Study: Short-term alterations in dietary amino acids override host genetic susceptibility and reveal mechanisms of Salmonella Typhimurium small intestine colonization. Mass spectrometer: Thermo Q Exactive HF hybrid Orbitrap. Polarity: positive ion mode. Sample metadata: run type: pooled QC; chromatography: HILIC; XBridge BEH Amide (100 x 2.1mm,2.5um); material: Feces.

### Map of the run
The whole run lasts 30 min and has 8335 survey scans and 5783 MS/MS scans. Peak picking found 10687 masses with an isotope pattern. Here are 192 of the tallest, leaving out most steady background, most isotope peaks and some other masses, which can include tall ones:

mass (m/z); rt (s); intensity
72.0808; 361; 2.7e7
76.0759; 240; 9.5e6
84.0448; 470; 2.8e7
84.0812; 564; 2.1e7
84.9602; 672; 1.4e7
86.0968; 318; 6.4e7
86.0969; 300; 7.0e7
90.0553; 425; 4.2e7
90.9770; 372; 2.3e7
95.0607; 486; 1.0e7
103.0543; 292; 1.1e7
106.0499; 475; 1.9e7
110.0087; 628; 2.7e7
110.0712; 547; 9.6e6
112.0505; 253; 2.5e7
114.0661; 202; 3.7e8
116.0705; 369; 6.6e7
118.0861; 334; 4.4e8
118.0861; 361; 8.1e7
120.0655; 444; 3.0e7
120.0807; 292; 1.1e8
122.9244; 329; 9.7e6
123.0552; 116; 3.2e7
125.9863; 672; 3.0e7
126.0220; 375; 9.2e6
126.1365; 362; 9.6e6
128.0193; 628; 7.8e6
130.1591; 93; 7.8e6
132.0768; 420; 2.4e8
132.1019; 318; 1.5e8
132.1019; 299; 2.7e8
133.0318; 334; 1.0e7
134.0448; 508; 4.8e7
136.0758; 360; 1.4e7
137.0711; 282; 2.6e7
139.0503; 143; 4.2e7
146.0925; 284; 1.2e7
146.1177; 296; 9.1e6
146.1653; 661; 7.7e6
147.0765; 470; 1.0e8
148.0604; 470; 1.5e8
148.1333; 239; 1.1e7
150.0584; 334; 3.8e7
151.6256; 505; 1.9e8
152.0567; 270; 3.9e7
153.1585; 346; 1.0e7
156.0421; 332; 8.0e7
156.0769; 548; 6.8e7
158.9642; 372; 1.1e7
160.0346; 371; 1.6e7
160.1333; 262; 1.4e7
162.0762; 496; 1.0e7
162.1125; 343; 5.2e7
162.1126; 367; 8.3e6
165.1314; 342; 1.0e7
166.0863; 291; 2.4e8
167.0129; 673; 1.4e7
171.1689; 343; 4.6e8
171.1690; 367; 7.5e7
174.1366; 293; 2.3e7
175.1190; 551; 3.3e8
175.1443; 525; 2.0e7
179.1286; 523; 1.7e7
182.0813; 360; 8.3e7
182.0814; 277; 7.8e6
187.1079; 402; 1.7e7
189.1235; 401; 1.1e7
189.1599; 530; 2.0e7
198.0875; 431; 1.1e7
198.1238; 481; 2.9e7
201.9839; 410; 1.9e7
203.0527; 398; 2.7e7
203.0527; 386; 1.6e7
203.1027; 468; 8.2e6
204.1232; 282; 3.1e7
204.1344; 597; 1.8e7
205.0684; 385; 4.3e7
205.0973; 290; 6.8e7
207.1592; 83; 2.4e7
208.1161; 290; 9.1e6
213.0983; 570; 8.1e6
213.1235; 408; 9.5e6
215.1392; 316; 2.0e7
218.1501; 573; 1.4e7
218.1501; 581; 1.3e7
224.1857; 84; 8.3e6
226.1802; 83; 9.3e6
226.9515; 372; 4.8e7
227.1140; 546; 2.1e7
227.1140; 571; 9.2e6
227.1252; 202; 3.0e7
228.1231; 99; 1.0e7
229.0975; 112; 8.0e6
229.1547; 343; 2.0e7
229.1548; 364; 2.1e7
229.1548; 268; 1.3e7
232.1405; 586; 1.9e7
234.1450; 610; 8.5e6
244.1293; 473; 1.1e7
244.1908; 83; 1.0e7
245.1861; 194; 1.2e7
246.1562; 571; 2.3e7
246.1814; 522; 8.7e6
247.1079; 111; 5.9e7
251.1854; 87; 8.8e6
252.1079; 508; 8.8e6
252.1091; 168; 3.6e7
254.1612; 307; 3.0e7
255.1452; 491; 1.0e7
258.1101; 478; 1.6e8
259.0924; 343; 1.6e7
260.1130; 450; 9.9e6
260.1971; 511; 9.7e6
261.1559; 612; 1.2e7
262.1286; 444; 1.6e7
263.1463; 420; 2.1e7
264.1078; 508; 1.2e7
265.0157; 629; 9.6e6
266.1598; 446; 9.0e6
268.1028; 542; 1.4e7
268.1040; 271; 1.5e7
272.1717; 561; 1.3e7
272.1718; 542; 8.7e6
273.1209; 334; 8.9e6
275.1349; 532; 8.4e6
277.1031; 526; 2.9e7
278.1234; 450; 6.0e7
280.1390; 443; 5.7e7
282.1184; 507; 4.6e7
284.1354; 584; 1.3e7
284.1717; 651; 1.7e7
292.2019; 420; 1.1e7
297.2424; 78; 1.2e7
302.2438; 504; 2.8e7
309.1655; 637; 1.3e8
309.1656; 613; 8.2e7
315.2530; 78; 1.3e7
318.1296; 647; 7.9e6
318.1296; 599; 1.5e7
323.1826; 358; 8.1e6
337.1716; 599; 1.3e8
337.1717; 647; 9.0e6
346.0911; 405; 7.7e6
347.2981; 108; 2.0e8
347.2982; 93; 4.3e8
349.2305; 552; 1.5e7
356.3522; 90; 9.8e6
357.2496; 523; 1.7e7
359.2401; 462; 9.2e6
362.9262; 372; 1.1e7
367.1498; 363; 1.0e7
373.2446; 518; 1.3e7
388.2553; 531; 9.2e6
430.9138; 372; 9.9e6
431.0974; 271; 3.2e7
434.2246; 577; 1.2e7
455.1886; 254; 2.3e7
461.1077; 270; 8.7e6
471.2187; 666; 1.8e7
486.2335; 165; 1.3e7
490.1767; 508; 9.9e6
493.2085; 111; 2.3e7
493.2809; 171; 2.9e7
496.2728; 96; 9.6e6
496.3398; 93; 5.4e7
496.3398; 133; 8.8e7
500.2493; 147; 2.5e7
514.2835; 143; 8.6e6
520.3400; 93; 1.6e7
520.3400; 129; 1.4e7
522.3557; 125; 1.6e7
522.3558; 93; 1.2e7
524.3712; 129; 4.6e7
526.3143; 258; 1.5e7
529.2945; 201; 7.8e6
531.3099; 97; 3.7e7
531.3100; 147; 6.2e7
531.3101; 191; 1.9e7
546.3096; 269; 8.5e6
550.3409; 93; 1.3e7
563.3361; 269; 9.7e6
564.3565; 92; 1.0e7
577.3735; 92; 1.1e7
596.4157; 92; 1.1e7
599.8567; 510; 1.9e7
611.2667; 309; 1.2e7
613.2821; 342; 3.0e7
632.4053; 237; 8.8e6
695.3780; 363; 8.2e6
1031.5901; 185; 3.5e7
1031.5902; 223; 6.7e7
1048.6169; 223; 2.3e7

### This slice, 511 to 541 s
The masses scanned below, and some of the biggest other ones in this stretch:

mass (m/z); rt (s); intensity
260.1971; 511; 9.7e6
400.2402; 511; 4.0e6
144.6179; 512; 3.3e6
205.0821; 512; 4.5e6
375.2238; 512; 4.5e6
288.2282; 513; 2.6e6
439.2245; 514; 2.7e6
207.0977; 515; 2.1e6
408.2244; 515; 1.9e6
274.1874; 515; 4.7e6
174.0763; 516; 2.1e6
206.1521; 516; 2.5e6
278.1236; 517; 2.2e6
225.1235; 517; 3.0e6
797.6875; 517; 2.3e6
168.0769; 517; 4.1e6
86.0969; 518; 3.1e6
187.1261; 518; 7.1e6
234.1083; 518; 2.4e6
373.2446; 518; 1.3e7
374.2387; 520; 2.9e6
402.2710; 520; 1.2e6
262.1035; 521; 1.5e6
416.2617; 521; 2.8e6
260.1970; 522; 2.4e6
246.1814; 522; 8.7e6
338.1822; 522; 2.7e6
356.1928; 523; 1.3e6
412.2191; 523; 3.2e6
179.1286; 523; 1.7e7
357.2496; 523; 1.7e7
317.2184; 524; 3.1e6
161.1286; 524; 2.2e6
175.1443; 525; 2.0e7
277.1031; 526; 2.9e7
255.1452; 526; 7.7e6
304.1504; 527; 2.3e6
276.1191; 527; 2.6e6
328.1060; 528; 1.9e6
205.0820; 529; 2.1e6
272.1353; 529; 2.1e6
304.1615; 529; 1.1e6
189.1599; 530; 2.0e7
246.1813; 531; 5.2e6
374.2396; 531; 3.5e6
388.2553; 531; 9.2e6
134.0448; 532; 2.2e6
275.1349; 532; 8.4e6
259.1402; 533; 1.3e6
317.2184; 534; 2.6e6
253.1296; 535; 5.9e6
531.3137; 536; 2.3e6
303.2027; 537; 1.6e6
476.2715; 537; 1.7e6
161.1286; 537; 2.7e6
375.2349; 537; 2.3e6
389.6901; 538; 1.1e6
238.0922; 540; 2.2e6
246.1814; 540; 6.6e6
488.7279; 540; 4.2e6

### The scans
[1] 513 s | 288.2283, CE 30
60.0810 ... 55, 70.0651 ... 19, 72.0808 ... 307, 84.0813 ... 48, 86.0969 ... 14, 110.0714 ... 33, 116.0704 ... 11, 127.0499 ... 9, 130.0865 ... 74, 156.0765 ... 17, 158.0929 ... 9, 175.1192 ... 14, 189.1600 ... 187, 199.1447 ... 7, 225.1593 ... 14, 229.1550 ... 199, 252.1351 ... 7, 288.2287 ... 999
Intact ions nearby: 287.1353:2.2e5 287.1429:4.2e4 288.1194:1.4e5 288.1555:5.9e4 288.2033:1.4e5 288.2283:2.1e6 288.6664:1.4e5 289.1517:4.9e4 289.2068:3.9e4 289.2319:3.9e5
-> Tentative composition C14H30N3O3+. (p = 0.58).
Peak assignments:
- 60.0810 C3H10N+
- 70.0651 C4H8N+
- 72.0808 C4H10N+
- 84.0813 C5H10N+
- 86.0969 C5H12N+
- 110.0714 C5H8N3+
- 130.0865 C6H12NO2+ (C8H18N2O lost)
- 156.0765 C6H10N3O2+
- 189.1600 C9H21N2O2+ (C5H9NO lost)
- 225.1593 C12H21N2O2+
- 229.1550 C11H21N2O3+ (C3H9N lost)
- 288.2287 C14H30N3O3+ (precursor)

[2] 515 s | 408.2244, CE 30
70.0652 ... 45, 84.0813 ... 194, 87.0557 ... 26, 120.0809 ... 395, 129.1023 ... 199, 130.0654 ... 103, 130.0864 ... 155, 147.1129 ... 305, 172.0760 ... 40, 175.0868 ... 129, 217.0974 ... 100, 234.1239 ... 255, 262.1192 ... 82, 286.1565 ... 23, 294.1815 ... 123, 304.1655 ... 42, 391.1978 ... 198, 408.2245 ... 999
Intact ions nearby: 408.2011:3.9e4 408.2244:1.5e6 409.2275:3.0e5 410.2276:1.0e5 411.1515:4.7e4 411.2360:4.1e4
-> Tentatively asparagylphenylalanyllysine, NCCCCC(NC(=O)C(Cc1ccccc1)NC(=O)C(N)CC(N)=O)C(=O)O or a related isomer (C19H29N5O5, [M+H]+). (p = 0.64).
Peak assignments:
- 70.0652 C4H8N+
- 84.0813 C5H10N+
- 87.0557 C3H7N2O+
- 120.0809 C8H10N+
- 129.1023 C6H13N2O+
- 130.0654 C9H8N+
- 130.0864 C6H12NO2+
- 147.1129 C6H15N2O2+
- 172.0760 C11H10NO+
- 175.0868 C10H11N2O+
- 217.0974 C12H13N2O2+ (C7H17N3O3 lost)
- 234.1239 C12H16N3O2+ (C7H14N2O3 lost)
- 262.1192 C13H16N3O3+ (C6H14N2O2 lost)
- 294.1815 C15H24N3O3+ (C4H6N2O2 lost)
- 304.1655 C16H22N3O3+ (C3H8N2O2 lost)
- 391.1978 C19H27N4O5+ (NH3 lost)
- 408.2245 C19H30N5O5+ (precursor)

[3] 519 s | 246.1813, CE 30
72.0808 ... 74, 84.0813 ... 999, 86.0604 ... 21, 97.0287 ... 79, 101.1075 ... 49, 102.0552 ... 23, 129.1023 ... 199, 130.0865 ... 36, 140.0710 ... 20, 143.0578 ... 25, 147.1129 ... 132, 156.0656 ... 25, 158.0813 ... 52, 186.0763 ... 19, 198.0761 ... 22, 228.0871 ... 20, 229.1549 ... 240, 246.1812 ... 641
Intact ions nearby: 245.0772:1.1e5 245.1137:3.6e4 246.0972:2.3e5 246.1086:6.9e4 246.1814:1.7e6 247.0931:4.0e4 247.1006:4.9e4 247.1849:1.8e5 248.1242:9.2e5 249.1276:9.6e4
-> Likely formula C11H23N3O3 ([M+H]+, ion C11H24N3O3+). (p = 0.96).
Peak assignments:
- 72.0808 C4H10N+ (C7H14N2O3 lost)
- 84.0813 C5H10N+ (C6H14N2O3 lost)
- 97.0287 C5H5O2+
- 101.1075 C5H13N2+ (C6H11NO3 lost)
- 129.1023 C6H13N2O+ (C5H11NO2 lost)
- 147.1129 C6H15N2O2+ (C5H9NO lost)
- 158.0813 C7H12NO3+ (C4H12N2 lost)
- 229.1549 C11H21N2O3+ (NH3 lost)
- 246.1812 C11H24N3O3+ (precursor)

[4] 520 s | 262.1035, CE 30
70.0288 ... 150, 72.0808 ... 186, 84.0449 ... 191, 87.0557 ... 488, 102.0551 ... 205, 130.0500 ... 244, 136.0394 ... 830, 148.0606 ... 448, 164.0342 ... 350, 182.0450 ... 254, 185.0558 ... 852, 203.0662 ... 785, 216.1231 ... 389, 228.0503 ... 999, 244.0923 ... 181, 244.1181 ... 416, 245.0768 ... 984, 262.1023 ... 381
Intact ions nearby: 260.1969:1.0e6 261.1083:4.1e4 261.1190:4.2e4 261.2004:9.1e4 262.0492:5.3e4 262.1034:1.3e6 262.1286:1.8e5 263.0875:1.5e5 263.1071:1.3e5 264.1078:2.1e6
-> Composition C9H16N3O6+; not identified further. (p = 1.00).
Peak assignments:
- 70.0288 C3H4NO+ (C6H12N2O5 lost)
- 72.0808 C4H10N+ (C5H6N2O6 lost)
- 84.0449 C4H6NO+ (C5H10N2O5 lost)
- 87.0557 C3H7N2O+ (C6H9NO5 lost)
- 102.0551 C4H8NO2+ (C5H8N2O4 lost)
- 130.0500 C5H8NO3+ (C4H8N2O3 lost)
- 136.0394 C7H6NO2+
- 148.0606 C5H10NO4+ (C4H6N2O2 lost)
- 164.0342 C8H6NO3+
- 182.0450 C8H8NO4+
- 185.0558 C7H9N2O4+ (C2H7NO2 lost)
- 203.0662 C7H11N2O5+ (C2H5NO lost)
- 244.0923 C9H14N3O5+ (H2O lost)
- 245.0768 C9H13N2O6+ (NH3 lost)
- 262.1023 C9H16N3O6+ (precursor)

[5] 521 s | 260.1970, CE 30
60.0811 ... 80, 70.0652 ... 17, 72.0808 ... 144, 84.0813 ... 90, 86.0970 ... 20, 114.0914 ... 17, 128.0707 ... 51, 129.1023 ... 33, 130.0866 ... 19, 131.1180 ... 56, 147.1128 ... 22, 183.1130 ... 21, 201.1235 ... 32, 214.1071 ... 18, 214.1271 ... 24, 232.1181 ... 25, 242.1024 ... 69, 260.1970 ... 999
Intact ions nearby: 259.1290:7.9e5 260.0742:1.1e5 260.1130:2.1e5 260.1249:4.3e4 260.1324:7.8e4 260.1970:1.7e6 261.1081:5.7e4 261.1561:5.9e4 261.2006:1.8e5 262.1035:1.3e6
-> Composition C12H26N3O3+; not identified further. (p = 0.96). Likely class: Carboxylic acids and derivatives. May be an in-source fragment.
Peak assignments:
- 60.0811 C3H10N+
- 70.0652 C4H8N+ (C8H18N2O3 lost)
- 72.0808 C4H10N+ (C8H16N2O3 lost)
- 84.0813 C5H10N+ (C7H16N2O3 lost)
- 86.0970 C5H12N+ (C7H14N2O3 lost)
- 114.0914 C6H12NO+ (C6H14N2O2 lost)
- 128.0707 C6H10NO2+ (C6H16N2O lost)
- 129.1023 C6H13N2O+ (C6H13NO2 lost)
- 130.0866 C6H12NO2+ (C6H14N2O lost)
- 131.1180 C6H15N2O+ (C6H11NO2 lost)
- 147.1128 C6H15N2O2+ (C6H11NO lost)
- 183.1130 C9H15N2O2+
- 201.1235 C9H17N2O3+ (C3H9N lost)
- 260.1970 C12H26N3O3+ (precursor)

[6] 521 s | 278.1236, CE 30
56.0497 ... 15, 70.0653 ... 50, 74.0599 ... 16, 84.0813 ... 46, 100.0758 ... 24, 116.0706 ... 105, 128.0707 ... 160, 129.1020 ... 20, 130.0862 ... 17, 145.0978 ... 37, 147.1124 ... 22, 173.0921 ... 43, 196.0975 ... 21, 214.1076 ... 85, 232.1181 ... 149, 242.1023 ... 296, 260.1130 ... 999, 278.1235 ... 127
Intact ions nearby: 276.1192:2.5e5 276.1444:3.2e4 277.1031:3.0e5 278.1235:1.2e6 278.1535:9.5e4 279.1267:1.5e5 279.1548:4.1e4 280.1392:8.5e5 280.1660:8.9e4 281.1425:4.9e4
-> Likely formula C11H19NO7 ([M+H]+, ion C11H20NO7+). (p = 0.98).
Peak assignments:
- 70.0653 C4H8N+
- 84.0813 C5H10N+ (C6H10O7 lost)
- 116.0706 C5H10NO2+ (C6H10O5 lost)
- 128.0707 C6H10NO2+ (C5H10O5 lost)
- 214.1076 C10H16NO4+ (CH2O2 + H2O lost)
- 232.1181 C10H18NO5+ (CH2O2 lost)
- 242.1023 C11H16NO5+ (2 H2O lost)
- 260.1130 C11H18NO6+ (H2O lost)
- 278.1235 C11H20NO7+ (precursor)
Ranked candidates for C11H19NO7 [M+H]+:
- N-(1-Deoxy-1-fructosyl)proline, O=C(O)C1CCCN1CC1(O)OC(CO)C(O)C1O (14%)
- O=C(O)C1CCCN1CC1(O)OCC(O)C(O)C1O (14%)
- O=C(OCC1OC(O)C(O)C(O)C1O)C1CCCN1 (4%)
- O=CC(O)C(O)C(O)C(O)CN1CCCC1C(=O)O (in silico) (4%)
- something else (64%)

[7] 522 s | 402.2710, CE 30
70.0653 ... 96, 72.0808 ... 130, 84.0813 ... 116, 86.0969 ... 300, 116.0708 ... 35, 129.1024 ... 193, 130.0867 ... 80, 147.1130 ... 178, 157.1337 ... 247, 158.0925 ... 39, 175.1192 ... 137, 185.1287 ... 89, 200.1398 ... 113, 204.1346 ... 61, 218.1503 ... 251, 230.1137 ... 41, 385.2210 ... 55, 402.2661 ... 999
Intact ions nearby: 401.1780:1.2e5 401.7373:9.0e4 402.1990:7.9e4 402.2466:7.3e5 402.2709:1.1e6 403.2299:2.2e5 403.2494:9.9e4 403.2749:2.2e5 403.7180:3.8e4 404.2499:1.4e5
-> Formula candidates: C18H36N5O5+ 0.63. Top candidate: [M+H]+ of C18H35N5O5. If C18H36N5O5+: assigned product ions: 230.1137 C9H16N3O4+, 218.1503 C9H20N3O3+, 204.1346 C8H18N3O3+, 200.1398 C9H18N3O2+, 185.1287 C9H17N2O2+, 175.1192 C6H15N4O2+, 158.0925 C6H12N3O2+, 157.1337 C8H17N2O+, 147.1130 C6H15N2O2+, 130.0867 C6H12NO2+, 129.1024 C6H13N2O+, 116.0708 C5H10NO2+, 86.0969 C5H12N+, 84.0813 C5H10N+, 72.0808 C4H10N+, 70.0653 C4H8N+.

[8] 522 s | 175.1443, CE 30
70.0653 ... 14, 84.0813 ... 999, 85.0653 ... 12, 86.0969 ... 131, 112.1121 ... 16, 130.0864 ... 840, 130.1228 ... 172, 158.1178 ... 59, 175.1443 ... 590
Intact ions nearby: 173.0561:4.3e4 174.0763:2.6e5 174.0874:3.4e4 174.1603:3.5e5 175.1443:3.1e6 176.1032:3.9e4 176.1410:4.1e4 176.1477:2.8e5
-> Likely formula C8H18N2O2 ([M+H]+, ion C8H19N2O2+). (p = 0.81).
Peak assignments:
- 84.0813 C5H10N+ (C3H9NO2 lost)
- 86.0969 C5H12N+ (C3H7NO2 lost)
- 130.0864 C6H12NO2+ (C2H7N lost)
- 130.1228 C7H16NO+ (CH3NO lost)
- 158.1178 C8H16NO2+ (NH3 lost)
- 175.1443 C8H19N2O2+ (precursor)
Ranked candidates for C8H18N2O2 [M+H]+:
- N6,N6-Dimethyllysine, CN(C)CCCCC(N)C(=O)O (38%)
- 2-amino-6-(ethylamino)hexanoic acid, CCNCCCCC(N)C(=O)O (5%)
- something else (57%)

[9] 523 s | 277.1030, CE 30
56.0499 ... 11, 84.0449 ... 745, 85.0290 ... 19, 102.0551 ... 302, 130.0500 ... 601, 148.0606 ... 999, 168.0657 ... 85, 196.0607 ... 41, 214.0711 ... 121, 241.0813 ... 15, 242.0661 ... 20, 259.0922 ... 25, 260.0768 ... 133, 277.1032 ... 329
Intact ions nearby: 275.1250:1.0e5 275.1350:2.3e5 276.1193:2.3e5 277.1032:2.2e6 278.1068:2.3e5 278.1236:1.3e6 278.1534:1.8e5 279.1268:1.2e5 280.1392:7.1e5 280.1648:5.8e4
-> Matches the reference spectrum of .gamma.-Glutamyl-L-glutamic Acid. Formula C10H16N2O7, ion [M+H]+, structure NC(CCC(=O)NC(CCC(=O)O)C(=O)O)C(=O)O.
Peak assignments:
- 56.0499 C3H6N+
- 84.0449 C4H6NO+ (C6H11NO6 lost)
- 85.0290 C4H5O2+ (C6H12N2O5 lost)
- 102.0551 C4H8NO2+ (piece *CCC(N)C(=O)O)
- 130.0500 C5H8NO3+ (piece *C(=O)CCC(N)C(=O)O)
- 148.0606 C5H10NO4+ (piece *NC(CCC(=O)O)C(=O)O)
- 168.0657 C8H10NO3+ (C2H7NO4 lost)
- 196.0607 C9H10NO4+
- 214.0711 C9H12NO5+ (CH5NO2 lost)
- 241.0813 C10H13N2O5+ (2 H2O lost)
- 242.0661 C10H12NO6+ (H2O + NH3 lost)
- 259.0922 C10H15N2O6+ (H2O lost)
- 260.0768 C10H14NO7+ (NH3 lost)
- 277.1032 C10H17N2O7+ (precursor)

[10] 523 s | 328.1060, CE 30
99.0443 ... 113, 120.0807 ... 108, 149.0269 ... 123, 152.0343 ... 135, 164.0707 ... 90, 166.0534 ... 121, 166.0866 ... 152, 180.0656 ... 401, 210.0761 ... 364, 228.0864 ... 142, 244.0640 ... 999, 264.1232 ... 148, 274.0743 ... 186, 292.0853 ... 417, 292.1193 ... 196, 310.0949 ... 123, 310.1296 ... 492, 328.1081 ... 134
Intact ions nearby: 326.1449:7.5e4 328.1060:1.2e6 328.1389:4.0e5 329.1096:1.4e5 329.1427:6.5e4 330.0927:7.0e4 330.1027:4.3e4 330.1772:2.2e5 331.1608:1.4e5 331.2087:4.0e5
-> Likely formula C11H21NO8S ([M+H]+, ion C11H22NO8S+). (p = 0.92).
Peak assignments:
- 99.0443 C5H7O2+
- 120.0807 C8H10N+
- 149.0269 C5H9O3S+ (C6H13NO5 lost)
- 152.0343 C7H6NO3+
- 164.0707 C9H10NO2+
- 166.0534 C5H12NO3S+ (C6H10O5 lost)
- 166.0866 C9H12NO2+
- 180.0656 C9H10NO3+
- 210.0761 C10H12NO4+
- 228.0864 C10H14NO5+
- 244.0640 C10H14NO4S+
- 274.0743 C11H16NO5S+ (3 H2O lost)
- 292.0853 C11H18NO6S+ (2 H2O lost)
- 310.0949 C11H20NO7S+ (H2O lost)
- 328.1081 C11H22NO8S+ (precursor)

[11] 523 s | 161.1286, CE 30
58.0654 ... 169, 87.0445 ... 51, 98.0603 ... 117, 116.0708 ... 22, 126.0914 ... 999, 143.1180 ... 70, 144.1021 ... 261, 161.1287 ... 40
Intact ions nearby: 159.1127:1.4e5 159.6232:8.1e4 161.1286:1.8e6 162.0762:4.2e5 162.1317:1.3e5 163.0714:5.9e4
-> Composition C7H17N2O2+; not identified further. (p = 1.00).
Peak assignments:
- 58.0654 C3H8N+ (C4H9NO2 lost)
- 87.0445 C4H7O2+ (C3H10N2 lost)
- 98.0603 C5H8NO+
- 126.0914 C7H12NO+ (H2O + NH3 lost)
- 143.1180 C7H15N2O+ (H2O lost)
- 144.1021 C7H14NO2+ (NH3 lost)
- 161.1287 C7H17N2O2+ (precursor)

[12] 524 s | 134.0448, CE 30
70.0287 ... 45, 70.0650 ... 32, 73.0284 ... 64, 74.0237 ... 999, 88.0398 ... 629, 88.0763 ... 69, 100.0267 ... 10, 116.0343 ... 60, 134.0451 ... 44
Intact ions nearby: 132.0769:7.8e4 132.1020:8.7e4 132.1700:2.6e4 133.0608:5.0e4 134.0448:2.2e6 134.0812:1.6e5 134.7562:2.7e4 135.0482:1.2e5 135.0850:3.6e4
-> Level 2: Aspartic acid | C4H7NO4 | [M+H]+ | NC(CC(=O)O)C(=O)O Stereochemistry is not determined.
Peak assignments:
- 70.0287 C3H4NO+ (CH2O2 + H2O lost)
- 74.0237 C2H4NO2+ (C2H4O2 lost)
- 88.0398 C3H6NO2+ (CH2O2 lost)
- 116.0343 C4H6NO3+ (H2O lost)
- 134.0451 C4H8NO4+ (precursor)

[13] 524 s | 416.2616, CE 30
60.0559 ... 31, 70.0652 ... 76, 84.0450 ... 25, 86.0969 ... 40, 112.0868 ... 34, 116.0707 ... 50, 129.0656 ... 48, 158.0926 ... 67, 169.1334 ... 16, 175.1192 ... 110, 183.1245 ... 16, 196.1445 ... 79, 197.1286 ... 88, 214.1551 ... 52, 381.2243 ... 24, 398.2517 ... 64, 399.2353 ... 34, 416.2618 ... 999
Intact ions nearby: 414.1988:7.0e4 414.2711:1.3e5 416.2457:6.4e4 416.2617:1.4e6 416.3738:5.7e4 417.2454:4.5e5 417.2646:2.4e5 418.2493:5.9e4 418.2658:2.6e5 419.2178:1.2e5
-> Composition C17H34N7O5+; not identified further. (p = 0.99). Likely class: Polypeptides.
Peak assignments:
- 70.0652 C4H8N+
- 84.0450 C4H6NO+
- 86.0969 C5H12N+
- 112.0868 C5H10N3+
- 116.0707 C5H10NO2+
- 129.0656 C5H9N2O2+
- 158.0926 C6H12N3O2+
- 169.1334 C9H17N2O+
- 175.1192 C6H15N4O2+
- 183.1245 C8H15N4O+
- 196.1445 C10H18N3O+
- 197.1286 C10H17N2O2+
- 214.1551 C10H20N3O2+
- 381.2243 C17H29N6O4+ (H2O + NH3 lost)
- 398.2517 C17H32N7O4+ (H2O lost)
- 399.2353 C17H31N6O5+ (NH3 lost)
- 416.2618 C17H34N7O5+ (precursor)

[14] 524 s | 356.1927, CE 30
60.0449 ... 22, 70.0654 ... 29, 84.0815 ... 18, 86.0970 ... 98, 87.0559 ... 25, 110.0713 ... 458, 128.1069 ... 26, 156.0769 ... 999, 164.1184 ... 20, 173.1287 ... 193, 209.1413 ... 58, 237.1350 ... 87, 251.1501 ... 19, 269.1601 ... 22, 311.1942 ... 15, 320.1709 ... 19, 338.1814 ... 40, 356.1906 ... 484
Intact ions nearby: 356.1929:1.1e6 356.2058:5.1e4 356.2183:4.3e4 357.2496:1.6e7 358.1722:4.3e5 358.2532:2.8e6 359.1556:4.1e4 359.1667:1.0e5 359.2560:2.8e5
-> Tentatively CC(C)CC(NC(=O)C(N)CO)C(=O)NC(Cc1cnc[nH]1)C(=O)O or a related isomer (C15H25N5O5, [M+H]+). (p = 0.51).
Peak assignments:
- 86.0970 C5H12N+
- 110.0713 C5H8N3+
- 156.0769 C6H10N3O2+
- 173.1287 C8H17N2O2+ (C7H9N3O3 lost)
- 237.1350 C11H17N4O2+ (C4H9NO3 lost)
- 356.1906 C15H26N5O5+ (precursor)

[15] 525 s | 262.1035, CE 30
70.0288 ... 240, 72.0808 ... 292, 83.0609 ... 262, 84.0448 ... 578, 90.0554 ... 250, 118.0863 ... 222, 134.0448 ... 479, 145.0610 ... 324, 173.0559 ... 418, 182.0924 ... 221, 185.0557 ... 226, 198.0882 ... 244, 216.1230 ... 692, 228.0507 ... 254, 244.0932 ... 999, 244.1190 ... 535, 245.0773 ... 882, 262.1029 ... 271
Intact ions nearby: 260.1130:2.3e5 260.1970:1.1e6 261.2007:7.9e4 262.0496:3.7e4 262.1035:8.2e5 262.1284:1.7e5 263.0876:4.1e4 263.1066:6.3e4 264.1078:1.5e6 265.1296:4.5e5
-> Likely formula C9H15N3O6 ([M+H]+, ion C9H16N3O6+). (p = 1.00).
Peak assignments:
- 70.0288 C3H4NO+ (C6H12N2O5 lost)
- 72.0808 C4H10N+ (C5H6N2O6 lost)
- 83.0609 C4H7N2+ (C5H9NO6 lost)
- 84.0448 C4H6NO+ (C5H10N2O5 lost)
- 90.0554 C3H8NO2+ (C6H8N2O4 lost)
- 118.0863 C5H12NO2+ (C4H4N2O4 lost)
- 134.0448 C4H8NO4+ (C5H8N2O2 lost)
- 145.0610 C5H9N2O3+ (C4H7NO3 lost)
- 173.0559 C6H9N2O4+ (C3H7NO2 lost)
- 182.0924 C8H12N3O2+ (CH4O4 lost)
- 185.0557 C7H9N2O4+ (C2H7NO2 lost)
- 198.0882 C8H12N3O3+ (CH2O2 + H2O lost)
- 244.0932 C9H14N3O5+ (H2O lost)
- 245.0773 C9H13N2O6+ (NH3 lost)
- 262.1029 C9H16N3O6+ (precursor)
Ranked candidates for C9H15N3O6 [M+H]+:
- Gln-Asp, NC(=O)CCC(N)C(=O)NC(CC(=O)O)C(=O)O (45%)
- aspartylglutamine, NC(=O)CCC(NC(=O)C(N)CC(=O)O)C(=O)O (11%)
- something else (44%)

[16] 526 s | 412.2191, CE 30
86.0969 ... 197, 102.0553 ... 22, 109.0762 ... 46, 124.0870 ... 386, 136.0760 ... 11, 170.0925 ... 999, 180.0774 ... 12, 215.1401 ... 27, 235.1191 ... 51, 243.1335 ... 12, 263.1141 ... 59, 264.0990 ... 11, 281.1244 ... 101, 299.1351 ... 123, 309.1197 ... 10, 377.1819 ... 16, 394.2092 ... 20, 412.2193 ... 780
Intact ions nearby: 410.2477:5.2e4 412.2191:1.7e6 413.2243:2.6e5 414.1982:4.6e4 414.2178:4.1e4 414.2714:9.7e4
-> Likely formula C18H29N5O6 ([M+H]+, ion C18H30N5O6+). (p = 0.93).
Peak assignments:
- 86.0969 C5H12N+
- 109.0762 C6H9N2+
- 124.0870 C6H10N3+
- 170.0925 C7H12N3O2+
- 235.1191 C11H15N4O2+ (C7H15NO4 lost)
- 263.1141 C12H15N4O3+ (C6H15NO3 lost)
- 281.1244 C12H17N4O4+ (C6H13NO2 lost)
- 299.1351 C12H19N4O5+ (C6H11NO lost)
- 412.2193 C18H30N5O6+ (precursor)
Ranked candidates for C18H29N5O6 [M+H]+:
- CCC(C)C(N)C(=O)NC(CCC(=O)O)C(=O)NC(Cc1cn(C)cn1)C(=O)O (in silico) (8%)
- CC(C)CC(N)C(=O)NC(CCC(=O)O)C(=O)NC(Cc1cn(C)cn1)C(=O)O (in silico) (6%)
- something else (86%)

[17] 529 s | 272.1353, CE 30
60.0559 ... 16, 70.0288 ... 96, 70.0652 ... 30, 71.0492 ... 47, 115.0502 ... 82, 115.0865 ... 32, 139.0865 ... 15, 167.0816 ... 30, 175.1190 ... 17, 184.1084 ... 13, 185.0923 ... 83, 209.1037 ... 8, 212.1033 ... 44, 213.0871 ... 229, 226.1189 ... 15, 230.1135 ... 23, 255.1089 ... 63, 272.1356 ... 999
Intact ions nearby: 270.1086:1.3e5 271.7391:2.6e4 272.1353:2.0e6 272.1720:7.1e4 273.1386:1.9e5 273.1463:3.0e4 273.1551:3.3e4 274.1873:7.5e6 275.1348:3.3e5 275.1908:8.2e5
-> Likely formula C10H17N5O4 ([M+H]+, ion C10H18N5O4+). (p = 0.97).
Peak assignments:
- 70.0288 C3H4NO+
- 70.0652 C4H8N+
- 71.0492 C4H7O+
- 115.0502 C4H7N2O2+ (C6H11N3O2 lost)
- 115.0865 C5H11N2O+ (C5H7N3O3 lost)
- 139.0865 C7H11N2O+ (C3H7N3O3 lost)
- 167.0816 C8H11N2O2+ (C2H7N3O2 lost)
- 175.1190 C6H15N4O2+ (C4H3NO2 lost)
- 184.1084 C8H14N3O2+ (C2H4N2O2 lost)
- 185.0923 C8H13N2O3+ (C2H5N3O lost)
- 212.1033 C9H14N3O3+ (CH4N2O lost)
- 213.0871 C9H13N2O4+ (CH5N3 lost)
- 230.1135 C9H16N3O4+ (CH2N2 lost)
- 255.1089 C10H15N4O4+ (NH3 lost)
- 272.1356 C10H18N5O4+ (precursor)

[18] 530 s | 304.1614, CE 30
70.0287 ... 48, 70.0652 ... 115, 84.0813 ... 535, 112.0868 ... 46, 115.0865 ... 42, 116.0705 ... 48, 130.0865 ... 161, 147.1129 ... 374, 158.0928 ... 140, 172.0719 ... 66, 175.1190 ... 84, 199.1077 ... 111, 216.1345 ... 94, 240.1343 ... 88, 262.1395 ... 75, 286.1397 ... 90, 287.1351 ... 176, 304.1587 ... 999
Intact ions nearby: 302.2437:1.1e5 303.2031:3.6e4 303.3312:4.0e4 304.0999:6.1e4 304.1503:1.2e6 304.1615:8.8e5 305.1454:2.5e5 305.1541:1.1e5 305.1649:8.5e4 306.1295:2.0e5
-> Mass differences fit NH3 to 287.1351. Formula candidates: C11H22N5O5+ 0.94. Top candidate: [M+H]+ of C11H21N5O5. If C11H22N5O5+: assigned ions: 287.1351 C11H19N4O5+, 262.1395 C10H20N3O5+, 216.1345 C9H18N3O3+, 199.1077 C9H15N2O3+, 175.1190 C6H15N4O2+, 172.0719 C6H10N3O3+, 158.0928 C6H12N3O2+, 147.1129 C6H15N2O2+, 130.0865 C6H12NO2+, 116.0705 C5H10NO2+, 115.0865 C5H11N2O+, 112.0868 C5H10N3+, 84.0813 C5H10N+, 70.0652 C4H8N+, 70.0287 C3H4NO+. The spectrum may be mixed.

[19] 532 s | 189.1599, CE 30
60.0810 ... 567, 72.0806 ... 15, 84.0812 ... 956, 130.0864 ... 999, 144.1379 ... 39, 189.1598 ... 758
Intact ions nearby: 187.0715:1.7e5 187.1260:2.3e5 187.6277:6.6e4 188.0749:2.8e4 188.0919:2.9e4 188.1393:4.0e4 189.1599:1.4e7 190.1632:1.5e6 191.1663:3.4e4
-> Composition C9H21N2O2+; not identified further. (p = 1.00).
Peak assignments:
- 60.0810 C3H10N+ (C6H11NO2 lost)
- 84.0812 C5H10N+ (C4H11NO2 lost)
- 130.0864 C6H12NO2+ (C3H9N lost)
- 189.1598 C9H21N2O2+ (precursor)

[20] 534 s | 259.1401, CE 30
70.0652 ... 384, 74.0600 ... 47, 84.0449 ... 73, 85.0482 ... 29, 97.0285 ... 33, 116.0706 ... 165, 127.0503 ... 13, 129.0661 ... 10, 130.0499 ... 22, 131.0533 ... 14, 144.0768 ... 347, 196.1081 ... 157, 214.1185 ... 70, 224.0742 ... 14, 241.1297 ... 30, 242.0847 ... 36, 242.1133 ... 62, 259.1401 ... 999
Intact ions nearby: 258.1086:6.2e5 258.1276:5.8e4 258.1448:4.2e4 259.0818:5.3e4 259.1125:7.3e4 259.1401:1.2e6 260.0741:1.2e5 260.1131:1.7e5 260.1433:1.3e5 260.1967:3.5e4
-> Tentatively NC(CCCN=C1NC(=O)C(CCO)N1)C(=O)O (C10H18N4O4, [M+H]+). (p = 0.51).
Peak assignments:
- 70.0652 C4H8N+ (C6H11N3O4 lost)
- 74.0600 C3H8NO+ (C7H11N3O3 lost)
- 84.0449 C4H6NO+ (C6H13N3O3 lost)
- 97.0285 C5H5O2+ (C5H14N4O2 lost)
- 116.0706 C5H10NO2+ (C5H9N3O2 lost)
- 130.0499 C5H8NO3+ (C5H11N3O lost)
- 144.0768 C5H10N3O2+ (C5H9NO2 lost)
- 196.1081 C9H14N3O2+ (CH5NO2 lost)
- 214.1185 C9H16N3O3+ (CH3NO lost)
- 241.1297 C10H17N4O3+ (H2O lost)
- 242.1133 C10H16N3O4+ (NH3 lost)
- 259.1401 C10H19N4O4+ (precursor)
Ranked candidates for C10H18N4O4 [M+H]+:
- NC(CCCN=C1NC(=O)C(CCO)N1)C(=O)O (51%)
- CC1(CO)NC(=NCCCC(N)C(=O)O)NC1=O (11%)
- something else (38%)

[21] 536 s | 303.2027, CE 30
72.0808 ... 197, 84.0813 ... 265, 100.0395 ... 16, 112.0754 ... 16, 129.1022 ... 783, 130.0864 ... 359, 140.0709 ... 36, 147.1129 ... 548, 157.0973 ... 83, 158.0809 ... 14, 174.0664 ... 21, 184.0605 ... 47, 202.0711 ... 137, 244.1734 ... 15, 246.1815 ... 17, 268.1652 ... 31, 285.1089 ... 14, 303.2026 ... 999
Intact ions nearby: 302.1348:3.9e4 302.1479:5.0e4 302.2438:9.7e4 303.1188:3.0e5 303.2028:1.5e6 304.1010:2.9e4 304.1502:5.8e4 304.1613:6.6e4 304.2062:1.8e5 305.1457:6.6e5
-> Likely formula C13H26N4O4 ([M+H]+, ion C13H27N4O4+). (p = 0.99).
Peak assignments:
- 72.0808 C4H10N+
- 84.0813 C5H10N+
- 129.1022 C6H13N2O+ (C7H14N2O3 lost)
- 130.0864 C6H12NO2+ (C7H15N3O2 lost)
- 140.0709 C7H10NO2+ (C6H17N3O2 lost)
- 147.1129 C6H15N2O2+ (C7H12N2O2 lost)
- 157.0973 C7H13N2O2+ (C6H14N2O2 lost)
- 303.2026 C13H27N4O4+ (precursor)
Ranked candidates for C13H26N4O4 [M+H]+:
- glycylvalyllysine, CC(C)C(NC(=O)CN)C(=O)NC(CCCCN)C(=O)O (48%)
- something else (52%)

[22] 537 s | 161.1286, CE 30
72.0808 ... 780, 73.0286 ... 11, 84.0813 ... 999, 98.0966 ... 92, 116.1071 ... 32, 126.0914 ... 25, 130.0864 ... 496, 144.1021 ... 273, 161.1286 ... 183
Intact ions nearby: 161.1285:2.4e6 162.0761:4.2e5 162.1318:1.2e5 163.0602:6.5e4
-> Composition C7H17N2O2+; not identified further. (p = 1.00). Likely class: Carboxylic acids and derivatives.
Peak assignments:
- 72.0808 C4H10N+ (C3H7NO2 lost)
- 84.0813 C5H10N+ (C2H7NO2 lost)
- 98.0966 C6H12N+ (CH5NO2 lost)
- 130.0864 C6H12NO2+ (CH5N lost)
- 144.1021 C7H14NO2+ (NH3 lost)
- 161.1286 C7H17N2O2+ (precursor)

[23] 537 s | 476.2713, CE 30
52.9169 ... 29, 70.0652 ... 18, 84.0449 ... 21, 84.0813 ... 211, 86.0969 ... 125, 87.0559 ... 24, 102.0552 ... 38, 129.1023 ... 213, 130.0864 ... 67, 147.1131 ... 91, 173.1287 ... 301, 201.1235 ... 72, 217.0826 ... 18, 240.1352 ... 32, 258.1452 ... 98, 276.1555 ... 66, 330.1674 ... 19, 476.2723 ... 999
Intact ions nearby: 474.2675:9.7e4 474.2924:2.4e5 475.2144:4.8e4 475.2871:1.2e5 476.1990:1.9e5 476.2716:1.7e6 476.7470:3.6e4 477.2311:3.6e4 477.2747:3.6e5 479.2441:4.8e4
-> Likely formula C20H37N5O8 ([M+H]+, ion C20H38N5O8+). (p = 0.93). Likely class: Polypeptides.
Peak assignments:
- 70.0652 C4H8N+
- 84.0449 C4H6NO+
- 84.0813 C5H10N+
- 86.0969 C5H12N+
- 87.0559 C3H7N2O+
- 102.0552 C4H8NO2+
- 129.1023 C6H13N2O+
- 130.0864 C6H12NO2+
- 147.1131 C6H15N2O2+
- 173.1287 C8H17N2O2+
- 201.1235 C9H17N2O3+
- 217.0826 C8H13N2O5+
- 240.1352 C11H18N3O3+
- 258.1452 C11H20N3O4+
- 276.1555 C11H22N3O5+
- 476.2723 C20H38N5O8+ (precursor)
Ranked candidates for C20H37N5O8 [M+H]+:
- CC(C)CC(NC(=O)C(N)CO)C(=O)NC(CCC(=O)O)C(=O)NC(CCCCN)C(=O)O (in silico) (6%)
- CCC(C)C(NC(=O)C(N)CO)C(=O)NC(CCC(=O)O)C(=O)NC(CCCCN)C(=O)O (in silico) (4%)
- CC(C)CC(N)C(=O)NC(CO)C(=O)NC(CCC(=O)O)C(=O)NC(CCCCN)C(=O)O (in silico) (3%)
- something else (87%)

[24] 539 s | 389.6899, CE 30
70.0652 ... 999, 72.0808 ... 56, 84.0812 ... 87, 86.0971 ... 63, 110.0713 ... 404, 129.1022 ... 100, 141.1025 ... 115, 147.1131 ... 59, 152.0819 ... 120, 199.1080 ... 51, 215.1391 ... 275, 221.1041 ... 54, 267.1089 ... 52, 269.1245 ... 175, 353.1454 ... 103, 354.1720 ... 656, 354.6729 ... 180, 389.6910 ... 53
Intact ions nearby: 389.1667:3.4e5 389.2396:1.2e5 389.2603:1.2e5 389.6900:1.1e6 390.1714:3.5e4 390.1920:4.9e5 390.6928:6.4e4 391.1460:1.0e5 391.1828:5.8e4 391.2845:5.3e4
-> Low-mass fragments fit 152.0819 C7H10N3O+, 147.1131 C6H15N2O2+, 141.1025 C7H13N2O+, 129.1022 C6H13N2O+, 110.0713 C5H8N3+, 84.0812 C5H10N+, 72.0808 C4H10N+, 70.0652 C4H8N+. Often a marker: 110.0713 (histidine immonium), 70.0652 (proline immonium); isomers are possible. The spectrum may be mixed.

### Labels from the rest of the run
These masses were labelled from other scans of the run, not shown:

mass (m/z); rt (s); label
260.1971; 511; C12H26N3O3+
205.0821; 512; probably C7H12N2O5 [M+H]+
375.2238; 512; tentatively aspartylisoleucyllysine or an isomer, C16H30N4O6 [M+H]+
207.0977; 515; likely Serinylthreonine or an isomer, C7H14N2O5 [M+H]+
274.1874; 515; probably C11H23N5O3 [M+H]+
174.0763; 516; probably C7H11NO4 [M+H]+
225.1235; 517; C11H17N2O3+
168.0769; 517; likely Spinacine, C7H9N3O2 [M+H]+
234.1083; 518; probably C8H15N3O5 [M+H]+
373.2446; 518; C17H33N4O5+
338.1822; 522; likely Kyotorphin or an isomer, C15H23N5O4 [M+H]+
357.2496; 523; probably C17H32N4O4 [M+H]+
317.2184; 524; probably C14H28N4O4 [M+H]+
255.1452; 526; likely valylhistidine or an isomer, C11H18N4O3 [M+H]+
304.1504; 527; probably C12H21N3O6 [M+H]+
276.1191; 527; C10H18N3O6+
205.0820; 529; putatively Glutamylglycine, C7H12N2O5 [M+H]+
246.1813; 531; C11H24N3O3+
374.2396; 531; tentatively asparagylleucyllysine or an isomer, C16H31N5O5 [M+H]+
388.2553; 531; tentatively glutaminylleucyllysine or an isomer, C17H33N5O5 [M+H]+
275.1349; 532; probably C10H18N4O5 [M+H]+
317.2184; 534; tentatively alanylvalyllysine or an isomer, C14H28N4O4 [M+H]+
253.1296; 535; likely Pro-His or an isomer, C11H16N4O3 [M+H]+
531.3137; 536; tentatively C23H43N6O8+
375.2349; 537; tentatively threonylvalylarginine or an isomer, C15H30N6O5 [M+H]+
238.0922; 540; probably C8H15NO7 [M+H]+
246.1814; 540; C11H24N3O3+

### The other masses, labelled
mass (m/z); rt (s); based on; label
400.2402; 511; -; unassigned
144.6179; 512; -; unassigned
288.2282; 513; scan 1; tentatively C14H30N3O3+
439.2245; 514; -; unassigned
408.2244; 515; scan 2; tentatively asparagylphenylalanyllysine or an isomer, C19H29N5O5 [M+H]+
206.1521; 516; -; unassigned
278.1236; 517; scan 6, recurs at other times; probably C11H19NO7 [M+H]+ (perhaps background, or a peak's tail)
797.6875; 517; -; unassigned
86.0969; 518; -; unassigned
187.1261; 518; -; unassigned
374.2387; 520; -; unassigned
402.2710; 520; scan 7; unassigned
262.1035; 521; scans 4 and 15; probably C9H15N3O6 [M+H]+
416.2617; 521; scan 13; C17H34N7O5+
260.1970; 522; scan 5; C12H26N3O3+
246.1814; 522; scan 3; probably C11H23N3O3 [M+H]+
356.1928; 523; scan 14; tentatively CC(C)CC(NC(=O)C(N)CO)C(=O)NC(Cc1cnc[nH]1)C(=O)O or an isomer, C15H25N5O5 [M+H]+
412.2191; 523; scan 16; probably C18H29N5O6 [M+H]+
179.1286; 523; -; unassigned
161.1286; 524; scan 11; C7H17N2O2+
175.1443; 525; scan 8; probably C8H18N2O2 [M+H]+
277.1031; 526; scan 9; putatively .gamma.-Glutamyl-L-glutamic Acid, C10H16N2O7 [M+H]+
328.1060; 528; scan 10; probably C11H21NO8S [M+H]+
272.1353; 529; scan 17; probably C10H17N5O4 [M+H]+
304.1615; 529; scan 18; unassigned
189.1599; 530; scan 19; C9H21N2O2+
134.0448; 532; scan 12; putatively Aspartic acid, C4H7NO4 [M+H]+
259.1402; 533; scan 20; tentatively NC(CCCN=C1NC(=O)C(CCO)N1)C(=O)O, C10H18N4O4 [M+H]+
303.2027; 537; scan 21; probably C13H26N4O4 [M+H]+
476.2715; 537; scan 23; probably C20H37N5O8 [M+H]+
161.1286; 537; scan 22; C7H17N2O2+
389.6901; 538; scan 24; unassigned
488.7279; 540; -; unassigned